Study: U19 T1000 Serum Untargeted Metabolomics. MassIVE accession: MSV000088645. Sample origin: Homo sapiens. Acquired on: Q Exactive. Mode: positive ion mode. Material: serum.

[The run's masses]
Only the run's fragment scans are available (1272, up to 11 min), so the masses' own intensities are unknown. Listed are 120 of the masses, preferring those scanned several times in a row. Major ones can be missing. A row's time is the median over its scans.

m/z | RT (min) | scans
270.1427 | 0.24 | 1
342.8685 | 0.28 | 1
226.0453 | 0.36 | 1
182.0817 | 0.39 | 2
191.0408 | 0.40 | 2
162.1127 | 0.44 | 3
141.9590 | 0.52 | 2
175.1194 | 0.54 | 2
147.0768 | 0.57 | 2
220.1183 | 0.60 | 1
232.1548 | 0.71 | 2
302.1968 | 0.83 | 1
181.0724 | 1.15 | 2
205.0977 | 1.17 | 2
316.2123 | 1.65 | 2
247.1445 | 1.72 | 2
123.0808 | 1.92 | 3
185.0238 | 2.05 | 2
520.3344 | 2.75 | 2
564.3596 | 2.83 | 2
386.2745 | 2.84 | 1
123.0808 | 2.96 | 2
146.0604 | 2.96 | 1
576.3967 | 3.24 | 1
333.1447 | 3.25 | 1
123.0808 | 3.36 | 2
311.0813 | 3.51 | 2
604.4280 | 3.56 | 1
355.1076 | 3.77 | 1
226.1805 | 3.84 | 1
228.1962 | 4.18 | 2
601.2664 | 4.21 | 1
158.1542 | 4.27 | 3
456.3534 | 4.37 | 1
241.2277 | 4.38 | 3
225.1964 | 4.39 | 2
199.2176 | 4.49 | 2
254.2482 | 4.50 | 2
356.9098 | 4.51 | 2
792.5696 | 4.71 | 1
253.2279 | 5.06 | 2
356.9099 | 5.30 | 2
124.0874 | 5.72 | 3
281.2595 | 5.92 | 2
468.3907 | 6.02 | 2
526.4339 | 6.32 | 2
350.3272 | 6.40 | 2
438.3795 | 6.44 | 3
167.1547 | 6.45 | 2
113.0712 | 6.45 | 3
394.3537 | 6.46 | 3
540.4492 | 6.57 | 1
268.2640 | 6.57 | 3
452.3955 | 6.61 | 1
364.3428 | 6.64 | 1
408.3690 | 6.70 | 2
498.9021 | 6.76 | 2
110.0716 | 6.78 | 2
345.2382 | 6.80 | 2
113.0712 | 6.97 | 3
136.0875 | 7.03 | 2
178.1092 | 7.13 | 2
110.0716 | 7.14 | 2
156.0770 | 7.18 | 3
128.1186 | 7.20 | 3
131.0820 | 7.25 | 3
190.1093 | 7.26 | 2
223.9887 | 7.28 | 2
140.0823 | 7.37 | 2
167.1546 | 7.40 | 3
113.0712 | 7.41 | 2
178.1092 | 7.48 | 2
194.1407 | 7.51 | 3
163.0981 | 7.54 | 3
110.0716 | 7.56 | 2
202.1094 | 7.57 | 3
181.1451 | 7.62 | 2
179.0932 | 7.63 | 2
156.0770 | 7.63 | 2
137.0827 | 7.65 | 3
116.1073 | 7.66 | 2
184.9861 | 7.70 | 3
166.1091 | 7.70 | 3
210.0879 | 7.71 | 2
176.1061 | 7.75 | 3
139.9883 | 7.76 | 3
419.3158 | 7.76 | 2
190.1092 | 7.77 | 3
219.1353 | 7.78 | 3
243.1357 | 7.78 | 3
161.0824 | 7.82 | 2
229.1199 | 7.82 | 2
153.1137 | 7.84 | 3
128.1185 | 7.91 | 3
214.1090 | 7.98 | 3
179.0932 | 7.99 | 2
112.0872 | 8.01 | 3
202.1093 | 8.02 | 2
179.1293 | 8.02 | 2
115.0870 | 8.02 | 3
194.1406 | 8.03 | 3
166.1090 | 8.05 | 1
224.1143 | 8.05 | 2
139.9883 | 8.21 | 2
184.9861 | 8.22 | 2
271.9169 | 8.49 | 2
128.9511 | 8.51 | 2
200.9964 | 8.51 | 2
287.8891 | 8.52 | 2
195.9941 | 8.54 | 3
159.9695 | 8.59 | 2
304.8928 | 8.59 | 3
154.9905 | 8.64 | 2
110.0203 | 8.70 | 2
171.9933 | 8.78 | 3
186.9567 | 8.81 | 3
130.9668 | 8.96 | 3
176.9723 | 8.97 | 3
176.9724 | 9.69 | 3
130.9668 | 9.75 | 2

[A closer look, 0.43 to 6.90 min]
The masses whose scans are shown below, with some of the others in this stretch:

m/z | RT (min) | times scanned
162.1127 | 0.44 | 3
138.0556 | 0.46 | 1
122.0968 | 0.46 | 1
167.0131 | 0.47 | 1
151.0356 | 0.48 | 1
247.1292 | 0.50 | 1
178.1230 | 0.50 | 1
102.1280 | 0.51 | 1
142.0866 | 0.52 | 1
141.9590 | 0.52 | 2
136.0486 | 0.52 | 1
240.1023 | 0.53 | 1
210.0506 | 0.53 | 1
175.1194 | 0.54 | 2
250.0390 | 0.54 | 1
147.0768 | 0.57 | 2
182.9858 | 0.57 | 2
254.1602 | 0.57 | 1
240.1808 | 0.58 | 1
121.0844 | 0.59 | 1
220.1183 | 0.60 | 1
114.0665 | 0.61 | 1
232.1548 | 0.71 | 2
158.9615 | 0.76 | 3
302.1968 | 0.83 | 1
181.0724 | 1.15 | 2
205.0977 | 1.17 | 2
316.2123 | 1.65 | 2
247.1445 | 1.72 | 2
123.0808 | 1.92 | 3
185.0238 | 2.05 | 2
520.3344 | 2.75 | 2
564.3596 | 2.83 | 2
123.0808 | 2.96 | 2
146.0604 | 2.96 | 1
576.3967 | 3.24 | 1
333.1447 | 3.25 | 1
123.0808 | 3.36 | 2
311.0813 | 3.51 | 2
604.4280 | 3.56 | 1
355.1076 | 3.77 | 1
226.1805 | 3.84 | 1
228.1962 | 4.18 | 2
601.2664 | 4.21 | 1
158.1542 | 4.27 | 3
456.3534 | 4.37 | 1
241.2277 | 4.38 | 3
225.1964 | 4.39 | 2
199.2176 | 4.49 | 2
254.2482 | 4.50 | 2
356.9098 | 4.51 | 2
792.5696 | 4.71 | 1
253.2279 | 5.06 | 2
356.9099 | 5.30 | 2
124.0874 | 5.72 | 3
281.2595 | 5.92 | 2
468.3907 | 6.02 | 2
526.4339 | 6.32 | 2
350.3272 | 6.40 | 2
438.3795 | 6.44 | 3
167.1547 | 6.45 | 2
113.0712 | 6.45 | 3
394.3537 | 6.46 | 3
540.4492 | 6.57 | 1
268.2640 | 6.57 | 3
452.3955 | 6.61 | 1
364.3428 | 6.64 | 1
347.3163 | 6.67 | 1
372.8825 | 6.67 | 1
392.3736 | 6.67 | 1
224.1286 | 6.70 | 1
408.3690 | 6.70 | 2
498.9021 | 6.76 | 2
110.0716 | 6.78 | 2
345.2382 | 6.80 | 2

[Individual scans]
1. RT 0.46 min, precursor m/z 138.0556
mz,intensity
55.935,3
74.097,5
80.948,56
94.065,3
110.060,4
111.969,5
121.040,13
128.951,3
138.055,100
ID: Best ion formula, uncertain: C7H8NO2+.

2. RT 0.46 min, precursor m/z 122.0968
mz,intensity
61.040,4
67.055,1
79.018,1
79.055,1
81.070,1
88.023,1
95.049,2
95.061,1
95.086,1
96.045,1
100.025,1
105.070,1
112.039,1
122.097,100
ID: Composition C8H12N+; not identified further. This scan alone may not settle the call.

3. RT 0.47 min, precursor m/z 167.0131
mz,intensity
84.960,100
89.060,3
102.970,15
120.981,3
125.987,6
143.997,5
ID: Likely inorganic or metal-containing ion. (p = 0.80)

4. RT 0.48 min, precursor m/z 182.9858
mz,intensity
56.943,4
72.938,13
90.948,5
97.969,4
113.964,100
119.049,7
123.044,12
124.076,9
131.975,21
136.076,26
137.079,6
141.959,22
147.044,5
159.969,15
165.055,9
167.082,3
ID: Reads as iron adduct ion (FeC5H7N2O2+). (p = 0.77)

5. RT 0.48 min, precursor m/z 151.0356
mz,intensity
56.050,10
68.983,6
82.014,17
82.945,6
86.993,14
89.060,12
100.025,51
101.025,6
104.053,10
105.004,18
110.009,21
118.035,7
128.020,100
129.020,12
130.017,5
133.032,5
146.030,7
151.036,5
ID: Reads as magnesium adduct ion (MgC5H7N2O2+). (p = 0.79)

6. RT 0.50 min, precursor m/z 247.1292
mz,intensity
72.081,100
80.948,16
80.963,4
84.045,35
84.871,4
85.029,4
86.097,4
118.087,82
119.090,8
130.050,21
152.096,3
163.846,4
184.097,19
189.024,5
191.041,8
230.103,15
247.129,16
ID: [M+H]+ of C10H18N2O5; best candidate, uncertain: gamma-glutamylvaline, CC(C)C(NC(=O)CCC(N)C(=O)O)C(=O)O. (p = 0.69). Likely class: Carboxylic acids and derivatives.
Peak formulas, by exact mass:
247.129 precursor
230.103 C10H16NO5+ (loss of NH3)
184.097 C9H14NO3+ (loss of CH5NO2)
130.050 C5H8NO3+
118.087 C5H12NO2+
84.045 C4H6NO+
72.081 C4H10N+
Structure candidates for C10H18N2O5 [M+H]+, most likely first:
0.69 gamma-glutamylvaline, CC(C)C(NC(=O)CCC(N)C(=O)O)C(=O)O
0.04 2-amino-5-[[(1S)-1-carboxybutyl]amino]-5-oxopentanoic acid, CCCC(NC(=O)CCC(N)C(=O)O)C(=O)O
0.27 something else

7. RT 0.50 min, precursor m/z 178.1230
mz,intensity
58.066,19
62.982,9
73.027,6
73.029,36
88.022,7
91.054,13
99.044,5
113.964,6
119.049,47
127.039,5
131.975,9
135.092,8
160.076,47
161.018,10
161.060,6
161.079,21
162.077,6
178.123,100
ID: Composition C11H16NO+; not identified further. This scan alone may not settle the call.

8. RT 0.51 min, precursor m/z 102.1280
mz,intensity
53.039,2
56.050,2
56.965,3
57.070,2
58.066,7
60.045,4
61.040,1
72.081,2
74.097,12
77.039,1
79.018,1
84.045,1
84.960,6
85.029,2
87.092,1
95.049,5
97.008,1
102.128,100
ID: Best ion formula, uncertain: C6H16N+. This scan alone may not settle the call.

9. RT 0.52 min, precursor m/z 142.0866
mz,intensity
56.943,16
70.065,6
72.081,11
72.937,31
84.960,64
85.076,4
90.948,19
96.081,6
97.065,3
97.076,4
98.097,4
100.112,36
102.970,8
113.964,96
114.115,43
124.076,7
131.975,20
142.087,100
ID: Best ion formula, uncertain: C7H12NO2+. This scan alone may not settle the call. Much of the strong signal is not assigned to this ion.

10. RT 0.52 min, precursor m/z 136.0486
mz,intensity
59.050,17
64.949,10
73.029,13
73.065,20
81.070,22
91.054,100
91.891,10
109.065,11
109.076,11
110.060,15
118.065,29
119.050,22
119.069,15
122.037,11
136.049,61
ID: Best ion formula, uncertain: C4H7N3NaO+. Another ion of the same compound would help confirm this.

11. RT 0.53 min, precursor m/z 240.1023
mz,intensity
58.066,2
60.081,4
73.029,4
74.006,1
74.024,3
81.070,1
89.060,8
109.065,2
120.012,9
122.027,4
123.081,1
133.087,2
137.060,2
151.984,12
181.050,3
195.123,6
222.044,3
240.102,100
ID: Low-mass fragments fit 133.087 C6H13O3+, 89.060 C4H9O2+, 81.070 C6H9+, 74.024 C2H4NO2+, 73.029 C3H5O2+, 60.081 C3H10N+, 58.066 C3H8N+.

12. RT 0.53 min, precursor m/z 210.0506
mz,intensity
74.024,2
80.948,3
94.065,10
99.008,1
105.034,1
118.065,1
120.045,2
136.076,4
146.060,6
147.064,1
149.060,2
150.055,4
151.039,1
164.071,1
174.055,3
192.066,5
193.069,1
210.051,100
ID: Low-mass fragments fit 99.008 C4H3O3+, 74.024 C2H4NO2+.

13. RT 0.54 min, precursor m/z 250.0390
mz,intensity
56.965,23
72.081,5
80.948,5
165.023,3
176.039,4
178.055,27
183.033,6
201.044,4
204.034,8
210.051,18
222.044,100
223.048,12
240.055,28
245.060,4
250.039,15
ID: Reads as calcium adduct ion (CaC10H12NO4+). (p = 0.67)

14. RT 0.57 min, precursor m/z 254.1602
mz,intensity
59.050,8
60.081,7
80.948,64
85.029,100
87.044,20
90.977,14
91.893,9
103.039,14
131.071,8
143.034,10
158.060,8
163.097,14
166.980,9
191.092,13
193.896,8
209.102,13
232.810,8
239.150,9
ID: Best ion formula, uncertain: C10H24NO6+. (p = 0.76).
Peak formulas, by exact mass:
209.102 C8H17O6+ (loss of C2H7N)
191.092 C8H15O5+
163.097 C7H15O4+ (loss of C3H9NO2)
131.071 C6H11O3+
103.039 C4H7O3+
87.044 C4H7O2+
85.029 C4H5O2+
60.081 C3H10N+
59.050 C3H7O+
Structure candidates for C10H20O6 [M+NH4]+, most likely first:
0.16 Butyl-a-glucopyranoside, CCCCOC1OC(CO)C(O)C(O)C1O
0.84 something else

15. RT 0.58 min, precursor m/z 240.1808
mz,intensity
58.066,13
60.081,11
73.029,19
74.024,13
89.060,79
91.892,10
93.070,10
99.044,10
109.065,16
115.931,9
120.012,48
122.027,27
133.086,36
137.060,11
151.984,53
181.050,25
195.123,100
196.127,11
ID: Best ion formula, uncertain: C10H26NO5+. (p = 0.50).
Peak formulas, by exact mass:
195.123 C8H19O5+ (loss of C2H7N)
109.065 C7H9O+
99.044 C5H7O2+
93.070 C7H9+
89.060 C4H9O2+
73.029 C3H5O2+
Structure candidates for C10H22O5 [M+NH4]+, most likely first:
0.41 3,6,9,12-Tetraoxatetradecan-1-ol, CCOCCOCCOCCOCCO
0.59 something else

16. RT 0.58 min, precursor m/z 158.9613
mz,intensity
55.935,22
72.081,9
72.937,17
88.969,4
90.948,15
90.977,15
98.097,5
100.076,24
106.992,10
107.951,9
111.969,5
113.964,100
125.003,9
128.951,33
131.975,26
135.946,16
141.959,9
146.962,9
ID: Likely inorganic or metal-containing ion. (p = 0.80)

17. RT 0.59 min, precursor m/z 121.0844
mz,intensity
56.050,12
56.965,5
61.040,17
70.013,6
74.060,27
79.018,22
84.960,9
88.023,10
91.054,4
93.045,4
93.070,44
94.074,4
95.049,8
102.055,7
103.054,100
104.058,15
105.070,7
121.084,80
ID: Composition C8H10N+; not identified further. What was isolated is the M+1 isotope of that ion. (p = 0.94)

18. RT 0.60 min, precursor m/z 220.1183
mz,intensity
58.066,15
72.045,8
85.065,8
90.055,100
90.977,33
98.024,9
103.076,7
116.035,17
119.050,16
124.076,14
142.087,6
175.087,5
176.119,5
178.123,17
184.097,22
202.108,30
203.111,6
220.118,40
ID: Likely pantothenic acid, CC(C)(CO)C(O)C(=O)NCCC(=O)O (C9H17NO5, [M+H]+). (p = 0.86).
Peak formulas, by exact mass:
220.118 precursor
202.108 C9H16NO4+ (loss of H2O)
184.097 C9H14NO3+ (loss of 2 H2O)
142.087 C7H12NO2+ (loss of C2H6O3)
124.076 C7H10NO+
119.050 C8H7O+
116.035 C4H6NO3+ from *C(=O)NCCC(=O)O
103.076 C5H11O2+ from *C(O)C(C)(C)CO
98.024 C4H4NO2+
90.055 C3H8NO2+
85.065 C5H9O+
72.045 C3H6NO+
58.066 C3H8N+
Structure candidates for C9H17NO5 [M+H]+, most likely first:
0.86 pantothenic acid, CC(C)(CO)C(O)C(=O)NCCC(=O)O
0.14 something else

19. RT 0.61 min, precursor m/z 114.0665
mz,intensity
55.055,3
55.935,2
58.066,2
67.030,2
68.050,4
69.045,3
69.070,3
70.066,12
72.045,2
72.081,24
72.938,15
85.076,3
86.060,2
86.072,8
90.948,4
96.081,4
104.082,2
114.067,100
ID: Best ion formula, uncertain: C4H8N3O+.

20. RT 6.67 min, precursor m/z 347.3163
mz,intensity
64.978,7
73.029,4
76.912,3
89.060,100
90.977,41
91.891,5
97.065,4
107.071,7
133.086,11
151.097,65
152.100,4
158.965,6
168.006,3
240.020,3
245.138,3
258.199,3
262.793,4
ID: Likely 2-[2-(2-tetradecoxyethoxy)ethoxy]ethanol, CCCCCCCCCCCCCCOCCOCCOCCO or a close isomer (C20H42O4, [M+H]+). (p = 0.73). Likely class: Organooxygen compounds.
Peak formulas, by exact mass:
151.097 C6H15O4+
107.071 C4H11O3+
97.065 C6H9O+
73.029 C3H5O2+

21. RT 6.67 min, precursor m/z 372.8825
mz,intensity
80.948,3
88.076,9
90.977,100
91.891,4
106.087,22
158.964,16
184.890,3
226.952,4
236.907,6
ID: Likely inorganic or metal-containing ion. (p = 0.80)

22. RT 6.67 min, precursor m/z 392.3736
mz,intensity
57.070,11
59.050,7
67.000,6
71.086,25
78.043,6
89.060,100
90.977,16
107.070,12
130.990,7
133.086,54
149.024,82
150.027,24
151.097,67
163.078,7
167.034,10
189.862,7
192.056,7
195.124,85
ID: [M+NH4]+ of C22H46O4; a weak lead is 2-[2-(2-hexadecoxyethoxy)ethoxy]ethanol, CCCCCCCCCCCCCCCCOCCOCCOCCO or something close to it. (p = 0.54).
Peak formulas, by exact mass:
151.097 C6H15O4+
107.070 C4H11O3+
71.086 C5H11+
59.050 C3H7O+
57.070 C4H9+

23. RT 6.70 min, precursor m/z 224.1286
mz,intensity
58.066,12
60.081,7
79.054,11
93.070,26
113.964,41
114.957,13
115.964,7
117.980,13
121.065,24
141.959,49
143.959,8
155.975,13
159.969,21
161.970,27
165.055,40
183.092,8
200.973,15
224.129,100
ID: Composition C12H18NO3+; not identified further. This scan alone may not settle the call.

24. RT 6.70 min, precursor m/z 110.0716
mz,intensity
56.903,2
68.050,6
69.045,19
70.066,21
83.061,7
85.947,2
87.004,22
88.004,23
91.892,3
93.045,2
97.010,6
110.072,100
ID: Composition C5H8N3+; not identified further. This scan alone may not settle the call. (p = 0.98).
Peak formulas, by exact mass:
110.072 precursor
93.045 C5H5N2+ (loss of NH3)
83.061 C4H7N2+ (loss of HCN)
70.066 C4H8N+ (loss of CN2)
69.045 C3H5N2+ (loss of C2H3N)
68.050 C4H6N+ (loss of CH2N2)

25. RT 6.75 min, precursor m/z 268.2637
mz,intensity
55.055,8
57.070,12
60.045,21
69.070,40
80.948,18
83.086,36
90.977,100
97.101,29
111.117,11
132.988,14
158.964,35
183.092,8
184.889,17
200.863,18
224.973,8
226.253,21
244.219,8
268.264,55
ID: Best ion formula, uncertain: C17H34NO+.

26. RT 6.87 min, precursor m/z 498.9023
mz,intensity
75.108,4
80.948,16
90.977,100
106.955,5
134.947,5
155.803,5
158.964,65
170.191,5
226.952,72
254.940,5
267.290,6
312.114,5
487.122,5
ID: Likely salt cluster ion. (p = 0.96)

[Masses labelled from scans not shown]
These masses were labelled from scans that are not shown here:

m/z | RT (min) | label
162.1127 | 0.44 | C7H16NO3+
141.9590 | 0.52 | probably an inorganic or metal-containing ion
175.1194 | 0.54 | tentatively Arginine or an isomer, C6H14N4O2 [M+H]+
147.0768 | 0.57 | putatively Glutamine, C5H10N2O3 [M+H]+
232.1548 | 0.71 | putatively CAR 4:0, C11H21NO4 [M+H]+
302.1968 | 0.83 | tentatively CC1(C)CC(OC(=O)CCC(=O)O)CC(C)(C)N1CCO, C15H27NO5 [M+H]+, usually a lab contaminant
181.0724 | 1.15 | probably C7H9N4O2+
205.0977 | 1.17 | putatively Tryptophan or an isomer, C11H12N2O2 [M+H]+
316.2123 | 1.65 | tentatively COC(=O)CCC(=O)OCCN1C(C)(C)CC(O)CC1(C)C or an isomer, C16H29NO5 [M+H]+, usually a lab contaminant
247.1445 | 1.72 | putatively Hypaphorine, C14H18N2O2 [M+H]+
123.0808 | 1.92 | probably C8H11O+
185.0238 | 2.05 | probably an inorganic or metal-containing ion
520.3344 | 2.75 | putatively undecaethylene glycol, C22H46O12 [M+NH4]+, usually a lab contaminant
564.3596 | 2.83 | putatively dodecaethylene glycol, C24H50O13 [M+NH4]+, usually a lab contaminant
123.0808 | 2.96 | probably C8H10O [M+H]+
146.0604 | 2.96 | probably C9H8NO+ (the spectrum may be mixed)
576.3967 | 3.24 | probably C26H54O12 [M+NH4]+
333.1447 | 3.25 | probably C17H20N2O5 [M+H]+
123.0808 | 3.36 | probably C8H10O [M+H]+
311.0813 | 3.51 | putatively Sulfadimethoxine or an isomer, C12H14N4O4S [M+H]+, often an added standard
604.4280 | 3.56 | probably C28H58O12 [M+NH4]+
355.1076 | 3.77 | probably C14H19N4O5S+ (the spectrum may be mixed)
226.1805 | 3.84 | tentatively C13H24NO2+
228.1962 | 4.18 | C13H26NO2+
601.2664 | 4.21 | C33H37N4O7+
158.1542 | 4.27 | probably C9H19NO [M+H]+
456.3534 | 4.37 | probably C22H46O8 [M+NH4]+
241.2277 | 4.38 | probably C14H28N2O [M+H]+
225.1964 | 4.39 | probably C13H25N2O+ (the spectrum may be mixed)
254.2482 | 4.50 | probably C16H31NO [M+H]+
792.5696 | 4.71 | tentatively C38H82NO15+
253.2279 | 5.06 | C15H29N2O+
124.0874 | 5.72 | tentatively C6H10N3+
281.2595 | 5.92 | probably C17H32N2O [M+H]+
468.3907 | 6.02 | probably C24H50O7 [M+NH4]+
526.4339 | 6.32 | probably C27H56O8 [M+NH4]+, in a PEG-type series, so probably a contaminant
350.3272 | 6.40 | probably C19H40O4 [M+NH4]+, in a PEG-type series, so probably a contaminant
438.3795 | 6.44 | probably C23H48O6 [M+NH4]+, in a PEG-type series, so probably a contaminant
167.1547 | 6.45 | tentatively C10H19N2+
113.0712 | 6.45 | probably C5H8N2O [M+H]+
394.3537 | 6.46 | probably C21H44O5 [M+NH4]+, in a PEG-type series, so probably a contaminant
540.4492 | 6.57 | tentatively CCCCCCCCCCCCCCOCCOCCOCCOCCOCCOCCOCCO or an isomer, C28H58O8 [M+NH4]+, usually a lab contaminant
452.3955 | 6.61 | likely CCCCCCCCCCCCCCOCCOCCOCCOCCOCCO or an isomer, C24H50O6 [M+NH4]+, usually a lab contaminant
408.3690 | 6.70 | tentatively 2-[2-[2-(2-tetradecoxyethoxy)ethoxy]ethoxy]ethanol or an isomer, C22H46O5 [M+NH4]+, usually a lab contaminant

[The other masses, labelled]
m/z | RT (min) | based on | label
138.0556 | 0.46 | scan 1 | tentatively C7H8NO2+
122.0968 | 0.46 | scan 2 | probably C8H12N+
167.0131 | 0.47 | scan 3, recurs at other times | probably an inorganic or metal-containing ion (perhaps background, or a peak's tail)
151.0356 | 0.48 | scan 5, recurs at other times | probably a magnesium adduct ion (perhaps background, or a peak's tail)
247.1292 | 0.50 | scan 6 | tentatively gamma-glutamylvaline, C10H18N2O5 [M+H]+
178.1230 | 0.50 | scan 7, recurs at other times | probably C11H16NO+ (perhaps background, or a peak's tail)
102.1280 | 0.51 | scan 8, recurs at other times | tentatively C6H16N+ (perhaps background, or a peak's tail)
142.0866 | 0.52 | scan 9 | tentatively C7H12NO2+ (the spectrum may be mixed)
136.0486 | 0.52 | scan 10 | tentatively C4H7N3NaO+
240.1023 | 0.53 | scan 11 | unassigned
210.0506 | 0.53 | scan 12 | unassigned
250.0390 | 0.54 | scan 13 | probably a calcium adduct ion
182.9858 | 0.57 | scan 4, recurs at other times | probably an iron adduct ion (perhaps background, or a peak's tail)
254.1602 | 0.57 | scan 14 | tentatively C10H24NO6+
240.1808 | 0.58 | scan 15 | tentatively C10H26NO5+
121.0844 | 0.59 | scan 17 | perhaps an isotope peak of C8H10N+
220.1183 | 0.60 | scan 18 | likely pantothenic acid, C9H17NO5 [M+H]+
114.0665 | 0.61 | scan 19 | tentatively C4H8N3O+
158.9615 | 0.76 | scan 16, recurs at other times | probably an inorganic or metal-containing ion (perhaps background, or a peak's tail)
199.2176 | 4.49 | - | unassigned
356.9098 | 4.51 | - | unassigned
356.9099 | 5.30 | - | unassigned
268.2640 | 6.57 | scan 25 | tentatively C17H34NO+
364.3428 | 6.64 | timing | probably [M+NH4]+ of the molecule that gives 347.3163 (likely 2-[2-(2-tetradecoxyethoxy)ethoxy]ethanol or an isomer), usually a lab contaminant
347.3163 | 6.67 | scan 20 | likely 2-[2-(2-tetradecoxyethoxy)ethoxy]ethanol or an isomer, C20H42O4 [M+H]+, usually a lab contaminant
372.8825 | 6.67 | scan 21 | probably an inorganic or metal-containing ion
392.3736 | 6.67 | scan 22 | tentatively 2-[2-(2-hexadecoxyethoxy)ethoxy]ethanol or an isomer, C22H46O4 [M+NH4]+, usually a lab contaminant
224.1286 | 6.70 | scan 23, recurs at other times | probably C12H18NO3+ (perhaps background, or a peak's tail)
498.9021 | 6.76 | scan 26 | probably a salt cluster ion
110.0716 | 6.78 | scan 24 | probably C5H8N3+
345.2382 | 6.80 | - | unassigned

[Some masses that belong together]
- At 6.67 min, 2 masses probably come from one molecule, likely 2-[2-(2-tetradecoxyethoxy)ethoxy]ethanol or an isomer (C20H42O4), usually a lab contaminant: 347.3163 [M+H]+ and 364.3428 [M+NH4]+.